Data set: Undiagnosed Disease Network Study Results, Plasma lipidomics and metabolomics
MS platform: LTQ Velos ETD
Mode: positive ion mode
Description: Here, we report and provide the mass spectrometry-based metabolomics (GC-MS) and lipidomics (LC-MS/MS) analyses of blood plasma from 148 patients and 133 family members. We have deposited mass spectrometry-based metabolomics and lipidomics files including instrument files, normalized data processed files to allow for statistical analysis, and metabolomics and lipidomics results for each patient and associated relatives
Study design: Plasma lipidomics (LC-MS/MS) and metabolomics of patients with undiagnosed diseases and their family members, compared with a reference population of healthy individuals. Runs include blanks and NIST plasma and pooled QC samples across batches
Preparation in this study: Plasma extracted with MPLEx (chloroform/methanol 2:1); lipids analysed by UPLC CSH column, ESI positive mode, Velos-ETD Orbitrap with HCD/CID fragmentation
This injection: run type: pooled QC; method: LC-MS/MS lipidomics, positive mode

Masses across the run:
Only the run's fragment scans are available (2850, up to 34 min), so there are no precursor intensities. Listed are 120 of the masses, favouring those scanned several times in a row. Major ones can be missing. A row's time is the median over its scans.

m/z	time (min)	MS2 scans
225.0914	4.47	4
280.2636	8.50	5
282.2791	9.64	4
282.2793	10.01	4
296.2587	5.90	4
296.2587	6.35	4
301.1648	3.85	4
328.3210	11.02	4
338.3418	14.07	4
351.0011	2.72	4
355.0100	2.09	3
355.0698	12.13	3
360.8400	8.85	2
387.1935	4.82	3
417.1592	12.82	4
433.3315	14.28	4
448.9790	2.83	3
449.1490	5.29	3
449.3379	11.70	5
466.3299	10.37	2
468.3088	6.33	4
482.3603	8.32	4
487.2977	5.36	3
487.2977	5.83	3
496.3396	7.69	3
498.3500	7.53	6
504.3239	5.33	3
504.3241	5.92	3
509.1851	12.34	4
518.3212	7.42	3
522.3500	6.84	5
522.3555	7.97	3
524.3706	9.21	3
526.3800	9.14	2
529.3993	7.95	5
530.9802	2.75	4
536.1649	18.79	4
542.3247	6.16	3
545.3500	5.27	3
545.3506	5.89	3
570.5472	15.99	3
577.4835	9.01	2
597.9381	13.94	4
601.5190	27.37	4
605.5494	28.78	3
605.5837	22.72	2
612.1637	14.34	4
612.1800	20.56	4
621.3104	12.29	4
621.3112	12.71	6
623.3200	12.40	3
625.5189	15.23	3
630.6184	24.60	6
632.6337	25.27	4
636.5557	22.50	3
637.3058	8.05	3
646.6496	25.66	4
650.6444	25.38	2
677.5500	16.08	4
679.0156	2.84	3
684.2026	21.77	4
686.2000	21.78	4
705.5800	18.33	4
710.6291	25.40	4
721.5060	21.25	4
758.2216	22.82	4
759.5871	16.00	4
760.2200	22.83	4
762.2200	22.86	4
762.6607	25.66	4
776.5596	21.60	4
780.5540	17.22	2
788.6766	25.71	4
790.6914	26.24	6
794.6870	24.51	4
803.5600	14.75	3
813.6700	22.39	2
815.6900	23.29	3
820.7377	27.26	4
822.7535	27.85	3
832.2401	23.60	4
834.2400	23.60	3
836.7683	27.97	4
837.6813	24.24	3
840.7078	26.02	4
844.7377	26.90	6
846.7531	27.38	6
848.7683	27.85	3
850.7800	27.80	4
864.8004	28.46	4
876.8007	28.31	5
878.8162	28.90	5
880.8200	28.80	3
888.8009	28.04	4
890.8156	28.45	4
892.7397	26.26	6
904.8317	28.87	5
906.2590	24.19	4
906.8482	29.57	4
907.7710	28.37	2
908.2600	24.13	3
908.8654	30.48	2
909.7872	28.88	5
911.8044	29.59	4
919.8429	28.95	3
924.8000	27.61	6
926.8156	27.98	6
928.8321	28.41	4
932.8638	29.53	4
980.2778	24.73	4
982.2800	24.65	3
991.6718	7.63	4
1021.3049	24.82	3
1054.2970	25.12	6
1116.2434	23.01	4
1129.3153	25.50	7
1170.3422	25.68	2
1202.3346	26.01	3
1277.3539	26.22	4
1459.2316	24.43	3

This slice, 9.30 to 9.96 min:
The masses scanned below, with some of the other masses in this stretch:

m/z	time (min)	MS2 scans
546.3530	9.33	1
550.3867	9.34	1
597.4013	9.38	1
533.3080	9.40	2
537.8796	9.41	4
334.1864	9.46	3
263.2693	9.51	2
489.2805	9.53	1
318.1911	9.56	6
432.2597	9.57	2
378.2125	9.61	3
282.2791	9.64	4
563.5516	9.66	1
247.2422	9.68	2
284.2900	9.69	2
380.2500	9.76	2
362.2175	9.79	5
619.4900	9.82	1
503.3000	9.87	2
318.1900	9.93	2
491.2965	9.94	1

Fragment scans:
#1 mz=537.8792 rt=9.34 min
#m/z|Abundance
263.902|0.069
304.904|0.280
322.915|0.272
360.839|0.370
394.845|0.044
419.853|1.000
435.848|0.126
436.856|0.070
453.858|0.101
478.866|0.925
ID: Reads as inorganic or metal-containing ion.

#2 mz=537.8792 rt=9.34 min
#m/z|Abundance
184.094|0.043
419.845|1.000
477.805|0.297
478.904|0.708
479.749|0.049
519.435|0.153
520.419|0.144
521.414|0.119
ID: Reads as inorganic or metal-containing ion. A better scan would help confirm this.

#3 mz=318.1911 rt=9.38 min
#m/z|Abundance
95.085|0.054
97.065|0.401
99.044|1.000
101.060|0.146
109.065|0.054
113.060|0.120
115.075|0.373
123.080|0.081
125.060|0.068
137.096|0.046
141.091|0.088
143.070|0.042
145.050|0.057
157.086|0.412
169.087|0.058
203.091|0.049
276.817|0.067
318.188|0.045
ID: Ion C15H28NO6+, likely [M+NH4]+ of C15H24O6; structure open.
Peaks: 318.188 C15H28NO6+ (precursor); 203.091 C9H15O5+ (C6H13NO lost); 169.087 C9H13O3+ (C6H15NO3 lost); 157.086 C8H13O3+ (C7H15NO3 lost); 145.050 C6H9O4+ (C9H19NO2 lost); 143.070 C7H11O3+ (C8H17NO3 lost); 141.091 C8H13O2+ (C7H15NO4 lost); 137.096 C9H13O+ (C6H15NO5 lost); 125.060 C7H9O2+ (C8H19NO4 lost); 123.080 C8H11O+ (C7H17NO5 lost); 115.075 C6H11O2+; 113.060 C6H9O2+; 109.065 C7H9O+; 101.060 C5H9O2+; 99.044 C5H7O2+; 97.065 C6H9O+; 95.085 C7H11+
Possible structures for C15H24O6 [M+NH4]+ (probability): 11% CC=COC1C(C2COC(C)(C)O2)OC2OC(C)(C)OC21; 89% other

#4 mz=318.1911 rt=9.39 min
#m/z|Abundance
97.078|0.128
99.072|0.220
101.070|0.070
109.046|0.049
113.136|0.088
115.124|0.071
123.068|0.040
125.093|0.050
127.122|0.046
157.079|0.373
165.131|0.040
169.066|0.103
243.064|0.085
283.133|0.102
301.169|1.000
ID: Best ion formula, uncertain: C15H28NO6+. A better scan would help confirm this.

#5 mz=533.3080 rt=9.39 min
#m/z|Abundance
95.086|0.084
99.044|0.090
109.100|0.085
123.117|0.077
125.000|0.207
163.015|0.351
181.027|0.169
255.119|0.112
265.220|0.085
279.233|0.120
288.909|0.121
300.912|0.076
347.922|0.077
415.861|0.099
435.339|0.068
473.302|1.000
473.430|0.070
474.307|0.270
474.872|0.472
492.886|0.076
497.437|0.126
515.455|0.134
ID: Best ion formula, uncertain: C30H45O8+. A better scan would help confirm this.

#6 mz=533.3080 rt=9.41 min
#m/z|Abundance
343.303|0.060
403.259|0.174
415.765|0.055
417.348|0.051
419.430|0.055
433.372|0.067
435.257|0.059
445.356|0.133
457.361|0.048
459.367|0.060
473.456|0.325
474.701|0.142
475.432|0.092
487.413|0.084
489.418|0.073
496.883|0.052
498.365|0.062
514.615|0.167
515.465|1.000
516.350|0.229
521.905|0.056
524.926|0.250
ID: Best ion formula, uncertain: C30H45O8+. A better scan would help confirm this.

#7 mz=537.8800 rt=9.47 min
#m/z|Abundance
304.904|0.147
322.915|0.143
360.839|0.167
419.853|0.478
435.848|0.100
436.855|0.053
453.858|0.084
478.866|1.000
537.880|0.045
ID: Reads as inorganic or metal-containing ion.

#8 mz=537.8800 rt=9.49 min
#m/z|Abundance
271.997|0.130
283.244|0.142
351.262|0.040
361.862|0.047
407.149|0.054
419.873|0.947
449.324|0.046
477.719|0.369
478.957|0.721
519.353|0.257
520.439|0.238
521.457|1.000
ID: Reads as inorganic or metal-containing ion. A better scan would help confirm this.

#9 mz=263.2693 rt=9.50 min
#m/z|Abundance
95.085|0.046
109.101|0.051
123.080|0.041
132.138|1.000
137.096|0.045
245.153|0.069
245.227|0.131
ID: Best ion formula, uncertain: C14H35N2O2+.
Peaks: 132.138 C7H18NO+ (C7H17NO lost); 109.101 C8H13+; 95.085 C7H11+

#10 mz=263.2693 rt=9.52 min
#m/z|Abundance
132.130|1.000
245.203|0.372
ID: Best ion formula, uncertain: C14H35N2O2+. A better scan would help confirm this. Some main peaks are unassigned, so the spectrum may be mixed.

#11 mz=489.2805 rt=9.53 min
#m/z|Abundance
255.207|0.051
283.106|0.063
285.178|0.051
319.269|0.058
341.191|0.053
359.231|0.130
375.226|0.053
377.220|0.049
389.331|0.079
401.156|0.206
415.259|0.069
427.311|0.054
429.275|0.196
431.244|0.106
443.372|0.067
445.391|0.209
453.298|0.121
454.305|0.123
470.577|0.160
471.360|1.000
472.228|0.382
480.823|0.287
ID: Best ion formula, uncertain: C26H42NaO7+. A better scan would help confirm this.

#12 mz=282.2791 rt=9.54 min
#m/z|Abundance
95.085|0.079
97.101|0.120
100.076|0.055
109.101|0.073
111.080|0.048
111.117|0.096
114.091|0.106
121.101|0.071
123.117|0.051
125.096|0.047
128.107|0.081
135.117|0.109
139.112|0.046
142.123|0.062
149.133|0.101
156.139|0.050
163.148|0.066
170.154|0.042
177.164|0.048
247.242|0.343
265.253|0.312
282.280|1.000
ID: Tentatively the lipid FA 18:1 amide (C18H35NO, [M+H]+).
Peaks: 282.280 C18H36NO+ (precursor); 265.253 C18H33O+ (NH3 lost); 247.242 C18H31+ (H2O + NH3 lost); 170.154 C10H20NO+ (C8H16 lost); 156.139 C9H18NO+ (C9H18 lost); 149.133 C11H17+; 142.123 C8H16NO+ (C10H20 lost); 139.112 C9H15O+ (C9H21N lost); 135.117 C10H15+; 128.107 C7H14NO+ (C11H22 lost); 125.096 C8H13O+ (C10H23N lost); 123.117 C9H15+ (C9H21NO lost); 121.101 C9H13+; 114.091 C6H12NO+ (C12H24 lost); 111.117 C8H15+ (C10H21NO lost); 111.080 C7H11O+ (C11H25N lost); 109.101 C8H13+ (C10H23NO lost); 100.076 C5H10NO+ (C13H26 lost); 97.101 C7H13+ (C11H23NO lost); 95.085 C7H11+ (C11H25NO lost)

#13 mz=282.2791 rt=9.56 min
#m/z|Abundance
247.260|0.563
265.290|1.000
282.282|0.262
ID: Best ion formula, uncertain: C18H36NO+. Some main peaks are unassigned, so the spectrum may be mixed.

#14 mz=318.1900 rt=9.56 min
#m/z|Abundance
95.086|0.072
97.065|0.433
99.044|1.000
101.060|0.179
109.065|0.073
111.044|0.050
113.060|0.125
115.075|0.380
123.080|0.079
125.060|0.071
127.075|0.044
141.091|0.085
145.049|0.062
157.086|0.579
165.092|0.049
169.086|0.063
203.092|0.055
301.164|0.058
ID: Ion C15H28NO6+, likely [M+NH4]+ of C15H24O6; structure open.
Peaks: 301.164 C15H25O6+ (NH3 lost); 203.092 C9H15O5+ (C6H13NO lost); 169.086 C9H13O3+ (C6H15NO3 lost); 165.092 C10H13O2+; 157.086 C8H13O3+ (C7H15NO3 lost); 145.049 C6H9O4+ (C9H19NO2 lost); 141.091 C8H13O2+ (C7H15NO4 lost); 127.075 C7H11O2+ (C8H17NO4 lost); 125.060 C7H9O2+ (C8H19NO4 lost); 123.080 C8H11O+ (C7H17NO5 lost); 115.075 C6H11O2+; 113.060 C6H9O2+; 111.044 C6H7O2+; 109.065 C7H9O+; 101.060 C5H9O2+; 99.044 C5H7O2+; 97.065 C6H9O+; 95.086 C7H11+

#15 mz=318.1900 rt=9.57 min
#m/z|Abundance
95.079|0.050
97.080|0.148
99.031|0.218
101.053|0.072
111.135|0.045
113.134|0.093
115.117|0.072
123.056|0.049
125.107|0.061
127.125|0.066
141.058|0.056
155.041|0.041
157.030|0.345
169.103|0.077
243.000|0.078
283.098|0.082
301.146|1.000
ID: Composition C15H28NO6+; not identified further. A better scan would help confirm this. Some main peaks are unassigned, so the spectrum may be mixed.

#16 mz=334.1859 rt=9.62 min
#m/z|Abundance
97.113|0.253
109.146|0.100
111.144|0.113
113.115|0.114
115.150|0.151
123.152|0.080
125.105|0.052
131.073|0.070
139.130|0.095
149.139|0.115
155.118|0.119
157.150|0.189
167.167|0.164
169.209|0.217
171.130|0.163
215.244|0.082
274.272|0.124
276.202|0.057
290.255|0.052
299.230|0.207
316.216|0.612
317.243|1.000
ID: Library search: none. Formula: undetermined. Low-mass fragments fit 155.118 C8H15N2O+, 149.139 C5H17N4O+.

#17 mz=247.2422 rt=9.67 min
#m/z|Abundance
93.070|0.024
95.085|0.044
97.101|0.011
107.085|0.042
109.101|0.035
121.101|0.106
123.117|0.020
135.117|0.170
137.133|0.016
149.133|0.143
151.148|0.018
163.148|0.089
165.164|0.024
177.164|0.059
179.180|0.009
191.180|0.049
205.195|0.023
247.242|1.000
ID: Composition C18H31+; not identified further. Possibly formed in the source.
Peaks: 247.242 C18H31+ (precursor); 205.195 C15H25+ (C3H6 lost); 191.180 C14H23+ (C4H8 lost); 179.180 C13H23+ (C5H8 lost); 177.164 C13H21+ (C5H10 lost); 165.164 C12H21+ (C6H10 lost); 163.148 C12H19+ (C6H12 lost); 151.148 C11H19+ (C7H12 lost); 149.133 C11H17+ (C7H14 lost); 137.133 C10H17+ (C8H14 lost); 135.117 C10H15+ (C8H16 lost); 123.117 C9H15+ (C9H16 lost); 121.101 C9H13+ (C9H18 lost); 109.101 C8H13+ (C10H18 lost); 107.085 C8H11+ (C10H20 lost); 97.101 C7H13+ (C11H18 lost); 95.085 C7H11+ (C11H20 lost); 93.070 C7H9+ (C11H22 lost)

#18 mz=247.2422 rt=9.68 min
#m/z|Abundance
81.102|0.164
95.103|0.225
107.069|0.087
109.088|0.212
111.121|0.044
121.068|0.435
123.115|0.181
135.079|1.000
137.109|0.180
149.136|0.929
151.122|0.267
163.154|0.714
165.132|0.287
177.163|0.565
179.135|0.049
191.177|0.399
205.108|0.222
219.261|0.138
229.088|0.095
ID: Composition C18H31+; not identified further. A better scan would help confirm this. Some main peaks are unassigned, so the spectrum may be mixed.

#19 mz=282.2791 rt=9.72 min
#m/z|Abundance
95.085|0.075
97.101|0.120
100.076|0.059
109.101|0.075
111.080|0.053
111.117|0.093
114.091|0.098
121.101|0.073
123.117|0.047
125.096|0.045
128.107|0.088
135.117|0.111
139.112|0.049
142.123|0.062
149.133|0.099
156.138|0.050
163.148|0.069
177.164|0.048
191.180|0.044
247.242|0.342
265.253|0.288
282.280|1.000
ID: Composition C18H36NO+; not identified further. Likely class: Fatty Acyls.
Peaks: 282.280 C18H36NO+ (precursor); 265.253 C18H33O+ (NH3 lost); 247.242 C18H31+ (H2O + NH3 lost); 156.138 C9H18NO+ (C9H18 lost); 149.133 C11H17+; 142.123 C8H16NO+ (C10H20 lost); 139.112 C9H15O+ (C9H21N lost); 135.117 C10H15+; 128.107 C7H14NO+ (C11H22 lost); 125.096 C8H13O+ (C10H23N lost); 123.117 C9H15+ (C9H21NO lost); 121.101 C9H13+; 114.091 C6H12NO+ (C12H24 lost); 111.117 C8H15+ (C10H21NO lost); 111.080 C7H11O+ (C11H25N lost); 109.101 C8H13+ (C10H23NO lost); 100.076 C5H10NO+ (C13H26 lost); 97.101 C7H13+ (C11H23NO lost); 95.085 C7H11+ (C11H25NO lost)

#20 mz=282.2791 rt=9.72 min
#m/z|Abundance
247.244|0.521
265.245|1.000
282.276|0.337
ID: Composition C18H36NO+; not identified further. A better scan would help confirm this. Some main peaks are unassigned, so the spectrum may be mixed.

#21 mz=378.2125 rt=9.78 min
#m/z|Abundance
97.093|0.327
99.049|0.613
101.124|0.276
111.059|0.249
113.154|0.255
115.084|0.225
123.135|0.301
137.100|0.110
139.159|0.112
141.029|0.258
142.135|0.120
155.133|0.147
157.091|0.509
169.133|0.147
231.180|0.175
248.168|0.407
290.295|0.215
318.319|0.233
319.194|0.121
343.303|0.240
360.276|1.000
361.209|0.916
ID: Best ion formula, uncertain: C17H32NO8+. A better scan would help confirm this.

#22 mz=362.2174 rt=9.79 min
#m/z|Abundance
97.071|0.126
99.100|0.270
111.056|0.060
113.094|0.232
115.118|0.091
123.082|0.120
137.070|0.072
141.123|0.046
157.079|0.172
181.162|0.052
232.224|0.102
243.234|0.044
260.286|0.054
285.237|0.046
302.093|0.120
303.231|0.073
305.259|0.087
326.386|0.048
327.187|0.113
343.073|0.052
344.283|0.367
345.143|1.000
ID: Composition C17H32NO7+; not identified further. A better scan would help confirm this.

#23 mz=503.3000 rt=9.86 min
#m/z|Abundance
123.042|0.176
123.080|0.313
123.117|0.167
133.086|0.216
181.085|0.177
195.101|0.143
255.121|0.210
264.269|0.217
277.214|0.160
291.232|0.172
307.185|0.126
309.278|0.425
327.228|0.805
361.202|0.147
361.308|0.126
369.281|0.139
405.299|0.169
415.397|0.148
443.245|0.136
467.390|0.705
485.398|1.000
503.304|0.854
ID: Best ion formula, uncertain: C29H43O7+. A better scan would help confirm this.

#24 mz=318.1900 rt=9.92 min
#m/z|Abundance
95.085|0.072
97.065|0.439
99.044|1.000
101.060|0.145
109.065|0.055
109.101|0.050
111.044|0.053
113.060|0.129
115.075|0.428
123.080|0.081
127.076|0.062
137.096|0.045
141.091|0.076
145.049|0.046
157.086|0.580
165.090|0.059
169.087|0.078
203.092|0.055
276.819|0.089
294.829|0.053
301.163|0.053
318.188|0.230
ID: Ion C15H28NO6+, likely [M+NH4]+ of C15H24O6; structure open.
Peaks: 318.188 C15H28NO6+ (precursor); 301.163 C15H25O6+ (NH3 lost); 203.092 C9H15O5+ (C6H13NO lost); 169.087 C9H13O3+ (C6H15NO3 lost); 165.090 C10H13O2+; 157.086 C8H13O3+ (C7H15NO3 lost); 145.049 C6H9O4+ (C9H19NO2 lost); 141.091 C8H13O2+ (C7H15NO4 lost); 137.096 C9H13O+ (C6H15NO5 lost); 127.076 C7H11O2+ (C8H17NO4 lost); 123.080 C8H11O+ (C7H17NO5 lost); 115.075 C6H11O2+; 113.060 C6H9O2+; 111.044 C6H7O2+; 109.101 C8H13+; 109.065 C7H9O+; 101.060 C5H9O2+; 99.044 C5H7O2+; 97.065 C6H9O+; 95.085 C7H11+

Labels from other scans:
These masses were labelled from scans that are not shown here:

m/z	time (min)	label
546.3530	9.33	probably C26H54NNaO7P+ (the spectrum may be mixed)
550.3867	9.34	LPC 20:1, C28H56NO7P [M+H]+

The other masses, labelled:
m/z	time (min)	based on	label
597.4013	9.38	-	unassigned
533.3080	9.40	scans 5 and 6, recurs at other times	tentatively C30H45O8+ (perhaps background, or a peak's tail)
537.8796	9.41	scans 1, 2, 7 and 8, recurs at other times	probably an inorganic or metal-containing ion (perhaps background, or a peak's tail)
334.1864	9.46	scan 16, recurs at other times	unassigned (perhaps background, or a peak's tail)
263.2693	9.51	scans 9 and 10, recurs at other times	tentatively C14H35N2O2+ (perhaps background, or a peak's tail)
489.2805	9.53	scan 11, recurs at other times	tentatively C26H42NaO7+ (perhaps background, or a peak's tail)
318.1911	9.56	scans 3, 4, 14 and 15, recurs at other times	probably C15H24O6 [M+NH4]+ (perhaps background, or a peak's tail)
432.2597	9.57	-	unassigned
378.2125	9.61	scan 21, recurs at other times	tentatively C17H32NO8+ (perhaps background, or a peak's tail)
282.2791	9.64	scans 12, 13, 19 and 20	tentatively FA 18:1 amide, C18H35NO [M+H]+, usually a lab contaminant
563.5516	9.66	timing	probably [2M+H]+ of the molecule that gives 282.2791 (tentatively FA 18:1 amide), usually a lab contaminant
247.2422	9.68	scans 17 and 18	C18H31+
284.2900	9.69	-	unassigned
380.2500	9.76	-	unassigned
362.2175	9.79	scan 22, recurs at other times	probably C17H32NO7+ (perhaps background, or a peak's tail)
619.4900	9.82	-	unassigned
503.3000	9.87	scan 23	tentatively C29H43O7+
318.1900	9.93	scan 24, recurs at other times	probably C15H24O6 [M+NH4]+ (perhaps background, or a peak's tail)
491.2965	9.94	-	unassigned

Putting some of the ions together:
- At 9.64 min, 2 masses probably come from one molecule, tentatively FA 18:1 amide (C18H35NO), usually a lab contaminant: 282.2791 [M+H]+ and 563.5516 [2M+H]+.